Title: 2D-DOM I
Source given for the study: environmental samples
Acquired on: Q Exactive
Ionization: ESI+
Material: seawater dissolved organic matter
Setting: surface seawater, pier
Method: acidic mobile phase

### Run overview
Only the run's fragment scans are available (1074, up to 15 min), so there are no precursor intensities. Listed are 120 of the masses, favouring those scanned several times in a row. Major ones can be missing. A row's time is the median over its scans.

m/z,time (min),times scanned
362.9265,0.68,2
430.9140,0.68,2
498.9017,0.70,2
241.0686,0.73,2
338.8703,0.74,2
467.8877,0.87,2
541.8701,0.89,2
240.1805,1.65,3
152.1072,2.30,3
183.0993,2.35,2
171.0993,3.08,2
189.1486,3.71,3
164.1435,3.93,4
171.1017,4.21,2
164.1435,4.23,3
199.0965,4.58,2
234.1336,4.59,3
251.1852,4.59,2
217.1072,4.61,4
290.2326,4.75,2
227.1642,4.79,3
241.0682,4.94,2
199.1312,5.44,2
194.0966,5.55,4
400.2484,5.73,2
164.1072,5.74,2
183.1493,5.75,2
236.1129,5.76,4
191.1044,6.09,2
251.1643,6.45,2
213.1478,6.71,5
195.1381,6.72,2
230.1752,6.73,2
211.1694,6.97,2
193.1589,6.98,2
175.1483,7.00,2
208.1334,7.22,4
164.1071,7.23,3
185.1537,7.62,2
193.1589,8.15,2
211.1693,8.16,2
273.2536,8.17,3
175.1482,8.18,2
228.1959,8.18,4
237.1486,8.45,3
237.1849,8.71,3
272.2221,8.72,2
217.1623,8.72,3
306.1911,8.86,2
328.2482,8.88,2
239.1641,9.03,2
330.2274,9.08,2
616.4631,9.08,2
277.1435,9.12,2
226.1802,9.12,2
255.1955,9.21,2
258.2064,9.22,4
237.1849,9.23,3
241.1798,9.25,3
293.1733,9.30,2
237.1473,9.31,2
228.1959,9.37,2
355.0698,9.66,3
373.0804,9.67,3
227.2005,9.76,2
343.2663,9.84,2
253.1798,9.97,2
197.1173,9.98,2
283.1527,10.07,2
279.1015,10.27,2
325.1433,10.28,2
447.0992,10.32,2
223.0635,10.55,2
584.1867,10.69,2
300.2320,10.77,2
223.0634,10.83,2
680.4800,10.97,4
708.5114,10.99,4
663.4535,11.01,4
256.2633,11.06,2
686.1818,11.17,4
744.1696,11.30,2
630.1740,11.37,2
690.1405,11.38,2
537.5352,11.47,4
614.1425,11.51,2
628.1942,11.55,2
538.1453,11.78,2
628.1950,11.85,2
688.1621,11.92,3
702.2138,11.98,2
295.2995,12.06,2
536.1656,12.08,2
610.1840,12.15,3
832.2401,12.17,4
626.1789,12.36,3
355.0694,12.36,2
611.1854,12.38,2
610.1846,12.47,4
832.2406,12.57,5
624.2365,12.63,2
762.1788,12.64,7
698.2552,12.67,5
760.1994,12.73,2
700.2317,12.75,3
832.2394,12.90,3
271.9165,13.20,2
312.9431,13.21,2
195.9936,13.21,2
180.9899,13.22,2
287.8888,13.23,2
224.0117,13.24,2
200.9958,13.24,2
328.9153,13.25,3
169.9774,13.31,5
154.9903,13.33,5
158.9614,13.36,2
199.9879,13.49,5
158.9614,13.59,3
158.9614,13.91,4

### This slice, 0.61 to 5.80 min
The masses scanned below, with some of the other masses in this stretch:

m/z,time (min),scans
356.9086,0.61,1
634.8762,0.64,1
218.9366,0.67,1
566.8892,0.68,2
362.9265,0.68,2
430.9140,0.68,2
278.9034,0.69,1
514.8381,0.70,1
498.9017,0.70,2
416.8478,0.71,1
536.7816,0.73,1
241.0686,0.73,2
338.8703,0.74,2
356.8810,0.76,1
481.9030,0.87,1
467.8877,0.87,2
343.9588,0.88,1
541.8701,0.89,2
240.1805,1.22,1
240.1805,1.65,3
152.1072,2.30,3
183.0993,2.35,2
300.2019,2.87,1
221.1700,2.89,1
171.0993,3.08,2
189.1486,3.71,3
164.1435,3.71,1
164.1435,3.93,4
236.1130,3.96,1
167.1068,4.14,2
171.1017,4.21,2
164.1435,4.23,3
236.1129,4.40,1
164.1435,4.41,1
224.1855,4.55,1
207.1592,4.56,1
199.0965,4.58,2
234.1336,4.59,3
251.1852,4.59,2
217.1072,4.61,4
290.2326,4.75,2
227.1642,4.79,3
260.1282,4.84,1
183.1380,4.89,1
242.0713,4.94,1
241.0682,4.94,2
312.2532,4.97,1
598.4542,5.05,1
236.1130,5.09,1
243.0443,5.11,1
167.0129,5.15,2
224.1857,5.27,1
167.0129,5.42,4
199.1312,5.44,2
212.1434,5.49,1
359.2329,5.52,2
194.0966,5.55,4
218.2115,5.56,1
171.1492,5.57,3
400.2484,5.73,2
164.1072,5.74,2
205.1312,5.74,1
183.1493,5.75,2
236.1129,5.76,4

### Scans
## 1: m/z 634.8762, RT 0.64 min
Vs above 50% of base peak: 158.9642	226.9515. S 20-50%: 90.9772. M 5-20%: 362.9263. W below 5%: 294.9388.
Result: Reads as salt cluster ion.

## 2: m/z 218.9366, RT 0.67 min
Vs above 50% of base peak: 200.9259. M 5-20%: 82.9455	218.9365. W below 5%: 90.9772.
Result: Reads as inorganic or metal-containing ion. This scan alone may not settle the call.

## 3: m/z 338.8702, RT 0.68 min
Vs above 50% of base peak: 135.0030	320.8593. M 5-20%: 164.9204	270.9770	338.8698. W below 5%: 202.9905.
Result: Reads as inorganic or metal-containing ion.

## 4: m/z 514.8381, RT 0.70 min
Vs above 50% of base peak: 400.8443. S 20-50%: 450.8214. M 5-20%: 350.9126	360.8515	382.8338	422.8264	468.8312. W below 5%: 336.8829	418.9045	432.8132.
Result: Reads as inorganic or metal-containing ion.

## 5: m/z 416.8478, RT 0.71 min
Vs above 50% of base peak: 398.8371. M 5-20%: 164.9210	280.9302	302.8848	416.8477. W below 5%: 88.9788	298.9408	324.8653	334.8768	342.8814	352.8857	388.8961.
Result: Reads as inorganic or metal-containing ion.

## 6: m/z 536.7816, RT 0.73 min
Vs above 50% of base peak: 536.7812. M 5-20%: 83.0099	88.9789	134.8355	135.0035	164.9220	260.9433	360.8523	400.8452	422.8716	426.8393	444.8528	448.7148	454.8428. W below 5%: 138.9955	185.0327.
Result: Reads as inorganic or metal-containing ion.

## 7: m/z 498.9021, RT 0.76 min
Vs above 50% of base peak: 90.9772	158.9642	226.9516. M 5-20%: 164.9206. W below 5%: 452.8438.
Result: Reads as salt cluster ion.

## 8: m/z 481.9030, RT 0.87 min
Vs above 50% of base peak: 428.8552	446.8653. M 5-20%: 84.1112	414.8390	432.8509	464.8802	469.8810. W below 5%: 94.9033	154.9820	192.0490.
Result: Reads as inorganic or metal-containing ion.

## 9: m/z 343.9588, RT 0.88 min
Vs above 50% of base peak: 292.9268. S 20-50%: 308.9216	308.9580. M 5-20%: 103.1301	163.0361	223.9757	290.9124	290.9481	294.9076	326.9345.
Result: Reads as inorganic or metal-containing ion.

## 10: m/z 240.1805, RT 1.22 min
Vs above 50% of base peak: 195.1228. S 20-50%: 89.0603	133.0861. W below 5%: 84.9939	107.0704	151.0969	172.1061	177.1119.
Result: Likely 3,6,9,12-Tetraoxatetradecan-1-ol, CCOCCOCCOCCOCCO (C10H22O5, [M+NH4]+). Likely class: Organooxygen compounds.
Chance of each structure for C10H22O5 [M+NH4]+: 3,6,9,12-Tetraoxatetradecan-1-ol, CCOCCOCCOCCOCCO 73% | other 27%
Peaks: 89.0603 C4H9O2+ | 107.0704 C4H11O3+ (piece *OCCOCCO) | 151.0969 C6H15O4+ (piece *OCCOCCOCCO) | 177.1119 C8H17O4+ | 195.1228 C8H19O5+ loss of C2H7N

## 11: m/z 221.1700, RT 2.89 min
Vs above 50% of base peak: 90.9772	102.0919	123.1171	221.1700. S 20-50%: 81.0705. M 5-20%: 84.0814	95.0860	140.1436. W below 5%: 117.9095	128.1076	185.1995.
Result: Low-mass fragments fit 102.0919 C5H12NO+.

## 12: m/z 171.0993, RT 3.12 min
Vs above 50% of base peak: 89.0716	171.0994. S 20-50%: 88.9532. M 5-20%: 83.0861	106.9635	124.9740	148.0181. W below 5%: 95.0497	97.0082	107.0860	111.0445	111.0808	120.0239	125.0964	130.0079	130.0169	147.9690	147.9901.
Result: Best ion formula, uncertain: C7H16NaO3+. Another ion of the same compound would help confirm this.

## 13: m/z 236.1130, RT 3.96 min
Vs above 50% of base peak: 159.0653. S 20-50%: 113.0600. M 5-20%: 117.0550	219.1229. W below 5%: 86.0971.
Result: [M+NH4]+ of C9H14O6; best candidate, uncertain: triacetin, CC(=O)OCC(COC(C)=O)OC(C)=O.
Chance of each structure for C9H14O6 [M+NH4]+: triacetin, CC(=O)OCC(COC(C)=O)OC(C)=O 60% | other 40%
Peaks: 113.0600 C6H9O2+ loss of C3H9NO4 | 117.0550 C5H9O3+ loss of C4H9NO3 | 159.0653 C7H11O4+ loss of C2H7NO2

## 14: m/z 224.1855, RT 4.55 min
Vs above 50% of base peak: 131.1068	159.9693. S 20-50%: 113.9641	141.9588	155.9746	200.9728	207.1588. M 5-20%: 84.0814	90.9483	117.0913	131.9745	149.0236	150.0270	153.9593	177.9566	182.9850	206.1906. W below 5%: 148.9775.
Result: Likely formula C10H22O4 ([M+NH4]+, ion C10H26NO4+). Some main peaks are unassigned, so the spectrum may be mixed.

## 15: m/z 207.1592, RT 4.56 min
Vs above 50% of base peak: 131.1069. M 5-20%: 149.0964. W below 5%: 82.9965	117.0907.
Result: Elutes with scan 14, and the two masses fit one molecule, C10H22O4, as [M+NH4]+ there and [M+H]+ here. That would make the ion C10H23O4+.
Peaks: 117.0907 C6H13O2+ loss of C4H10O2 | 131.1069 C7H15O2+ loss of C3H8O2

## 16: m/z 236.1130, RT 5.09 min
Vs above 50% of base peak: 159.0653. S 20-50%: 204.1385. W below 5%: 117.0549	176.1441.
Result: Tentatively triacetin, CC(=O)OCC(COC(C)=O)OC(C)=O or a related isomer (C9H14O6, [M+NH4]+).
Chance of each structure for C9H14O6 [M+NH4]+: triacetin, CC(=O)OCC(COC(C)=O)OC(C)=O 48% | other 52%
Peaks: 159.0653 C7H11O4+ loss of C2H7NO2

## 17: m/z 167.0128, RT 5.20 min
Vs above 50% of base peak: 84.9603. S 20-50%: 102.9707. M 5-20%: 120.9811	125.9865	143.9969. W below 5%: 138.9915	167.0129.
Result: Reads as inorganic or metal-containing ion.

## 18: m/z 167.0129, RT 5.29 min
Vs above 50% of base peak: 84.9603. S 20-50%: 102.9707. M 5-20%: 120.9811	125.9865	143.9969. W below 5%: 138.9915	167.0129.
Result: Reads as inorganic or metal-containing ion.

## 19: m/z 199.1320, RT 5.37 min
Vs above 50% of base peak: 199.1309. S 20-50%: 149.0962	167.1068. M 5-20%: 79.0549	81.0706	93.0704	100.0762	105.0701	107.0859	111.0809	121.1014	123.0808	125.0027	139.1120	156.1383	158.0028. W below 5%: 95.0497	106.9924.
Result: Neutral losses: CH4O to 167.1068, C2H4O2 to 139.1120. Low-mass fragments fit 139.1120 C9H15O+, 123.0808 C8H11O+, 121.1014 C9H13+, 111.0809 C7H11O+, 107.0859 C8H11+, 95.0497 C6H7O+, 93.0704 C7H9+, 81.0706 C6H9+, 79.0549 C6H7+.

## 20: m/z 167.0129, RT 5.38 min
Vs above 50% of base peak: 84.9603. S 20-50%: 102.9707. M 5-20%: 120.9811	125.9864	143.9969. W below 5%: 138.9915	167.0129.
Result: Reads as inorganic or metal-containing ion.

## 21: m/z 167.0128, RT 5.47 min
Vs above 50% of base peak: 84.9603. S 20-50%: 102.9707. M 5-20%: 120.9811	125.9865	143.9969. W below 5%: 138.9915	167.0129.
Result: Reads as inorganic or metal-containing ion.

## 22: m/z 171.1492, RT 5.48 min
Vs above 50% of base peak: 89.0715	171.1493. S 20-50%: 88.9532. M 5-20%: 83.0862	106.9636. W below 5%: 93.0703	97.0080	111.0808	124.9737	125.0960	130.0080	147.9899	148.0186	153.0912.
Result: Likely formula C9H18N2O ([M+H]+, ion C9H19N2O+). This scan alone may not settle the call.
Peaks: 83.0862 C6H11+ loss of C3H8N2O | 89.0715 C3H9N2O+ loss of C6H10 | 171.1493 precursor

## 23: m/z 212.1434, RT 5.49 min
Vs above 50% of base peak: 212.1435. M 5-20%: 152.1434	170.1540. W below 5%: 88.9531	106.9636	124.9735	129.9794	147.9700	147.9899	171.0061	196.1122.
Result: Unassigned.

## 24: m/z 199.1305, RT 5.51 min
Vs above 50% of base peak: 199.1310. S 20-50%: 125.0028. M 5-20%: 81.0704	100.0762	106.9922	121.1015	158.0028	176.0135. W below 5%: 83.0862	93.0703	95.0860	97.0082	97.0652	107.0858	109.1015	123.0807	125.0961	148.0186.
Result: Best ion formula, uncertain: C9H20NaO3+. Another ion of the same compound would help confirm this.

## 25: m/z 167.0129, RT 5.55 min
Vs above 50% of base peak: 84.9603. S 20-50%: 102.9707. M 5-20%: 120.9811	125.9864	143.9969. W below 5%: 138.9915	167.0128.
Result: Reads as inorganic or metal-containing ion.

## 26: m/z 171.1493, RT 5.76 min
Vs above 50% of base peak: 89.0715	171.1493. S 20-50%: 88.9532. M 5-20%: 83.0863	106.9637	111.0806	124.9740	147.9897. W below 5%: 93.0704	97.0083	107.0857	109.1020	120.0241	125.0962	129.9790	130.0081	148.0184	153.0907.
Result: Likely formula C9H18N2O ([M+H]+, ion C9H19N2O+).
Peaks: 83.0863 C6H11+ loss of C3H8N2O | 89.0715 C3H9N2O+ loss of C6H10 | 111.0806 C7H11O+ loss of C2H8N2 | 171.1493 precursor

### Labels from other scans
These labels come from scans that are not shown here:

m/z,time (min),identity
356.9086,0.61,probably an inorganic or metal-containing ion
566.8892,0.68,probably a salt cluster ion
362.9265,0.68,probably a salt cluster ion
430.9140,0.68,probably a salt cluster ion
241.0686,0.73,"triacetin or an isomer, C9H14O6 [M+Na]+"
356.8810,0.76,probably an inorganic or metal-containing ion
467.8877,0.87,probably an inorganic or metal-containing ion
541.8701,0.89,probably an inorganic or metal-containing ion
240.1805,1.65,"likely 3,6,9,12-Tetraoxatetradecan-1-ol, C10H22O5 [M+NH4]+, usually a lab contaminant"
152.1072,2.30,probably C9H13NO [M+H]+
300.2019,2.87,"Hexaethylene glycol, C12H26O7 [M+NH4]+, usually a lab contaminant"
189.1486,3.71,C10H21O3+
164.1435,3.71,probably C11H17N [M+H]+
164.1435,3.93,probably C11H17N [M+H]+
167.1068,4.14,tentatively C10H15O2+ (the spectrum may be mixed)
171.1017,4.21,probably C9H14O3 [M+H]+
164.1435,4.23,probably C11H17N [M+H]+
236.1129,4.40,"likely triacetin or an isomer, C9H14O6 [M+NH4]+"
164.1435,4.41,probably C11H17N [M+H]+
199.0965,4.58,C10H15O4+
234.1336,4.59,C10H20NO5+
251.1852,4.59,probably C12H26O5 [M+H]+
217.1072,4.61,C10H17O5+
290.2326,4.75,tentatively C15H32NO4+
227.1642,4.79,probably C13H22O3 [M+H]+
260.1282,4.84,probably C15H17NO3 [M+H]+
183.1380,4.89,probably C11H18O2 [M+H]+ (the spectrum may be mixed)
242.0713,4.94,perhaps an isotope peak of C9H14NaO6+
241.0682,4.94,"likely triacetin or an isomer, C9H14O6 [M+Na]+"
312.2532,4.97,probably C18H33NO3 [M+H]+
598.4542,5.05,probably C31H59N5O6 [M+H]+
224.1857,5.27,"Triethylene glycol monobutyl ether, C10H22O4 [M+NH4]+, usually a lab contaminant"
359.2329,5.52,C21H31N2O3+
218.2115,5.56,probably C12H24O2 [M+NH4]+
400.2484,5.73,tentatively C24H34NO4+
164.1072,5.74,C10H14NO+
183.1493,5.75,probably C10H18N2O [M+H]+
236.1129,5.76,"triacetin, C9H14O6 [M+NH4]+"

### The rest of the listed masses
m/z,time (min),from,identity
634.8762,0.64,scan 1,probably a salt cluster ion
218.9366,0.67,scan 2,probably an inorganic or metal-containing ion
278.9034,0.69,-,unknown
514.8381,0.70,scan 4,probably an inorganic or metal-containing ion
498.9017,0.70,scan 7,probably a salt cluster ion
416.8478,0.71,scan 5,probably an inorganic or metal-containing ion
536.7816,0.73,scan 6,probably an inorganic or metal-containing ion
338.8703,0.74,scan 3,probably an inorganic or metal-containing ion
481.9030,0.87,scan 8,probably an inorganic or metal-containing ion
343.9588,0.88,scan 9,probably an inorganic or metal-containing ion
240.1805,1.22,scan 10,"likely 3,6,9,12-Tetraoxatetradecan-1-ol, C10H22O5 [M+NH4]+, usually a lab contaminant"
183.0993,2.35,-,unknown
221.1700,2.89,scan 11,unknown
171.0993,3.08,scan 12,tentatively C7H16NaO3+
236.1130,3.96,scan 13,"tentatively triacetin, C9H14O6 [M+NH4]+"
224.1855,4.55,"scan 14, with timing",probably [M+NH4]+ of the molecule that gives 207.1592 (C10H22O4)
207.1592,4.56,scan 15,probably C10H22O4 [M+H]+
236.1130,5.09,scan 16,"tentatively triacetin or an isomer, C9H14O6 [M+NH4]+"
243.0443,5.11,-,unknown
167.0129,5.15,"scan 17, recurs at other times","probably an inorganic or metal-containing ion (perhaps background, or a peak's tail)"
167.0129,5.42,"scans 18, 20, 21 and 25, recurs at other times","probably an inorganic or metal-containing ion (perhaps background, or a peak's tail)"
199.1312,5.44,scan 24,tentatively C9H20NaO3+
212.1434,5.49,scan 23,unknown
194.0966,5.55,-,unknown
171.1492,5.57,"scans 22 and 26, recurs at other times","probably C9H18N2O [M+H]+ (perhaps background, or a peak's tail)"
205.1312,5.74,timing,probably [M+Na]+ of the molecule that gives 183.1493 (C10H18N2O)

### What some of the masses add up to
- At 4.56 min, 2 masses probably come from one molecule, C10H22O4: 207.1592 [M+H]+ and 224.1855 [M+NH4]+.
- At 5.75 min, 2 masses probably come from one molecule, C10H18N2O: 183.1493 [M+H]+ and 205.1312 [M+Na]+.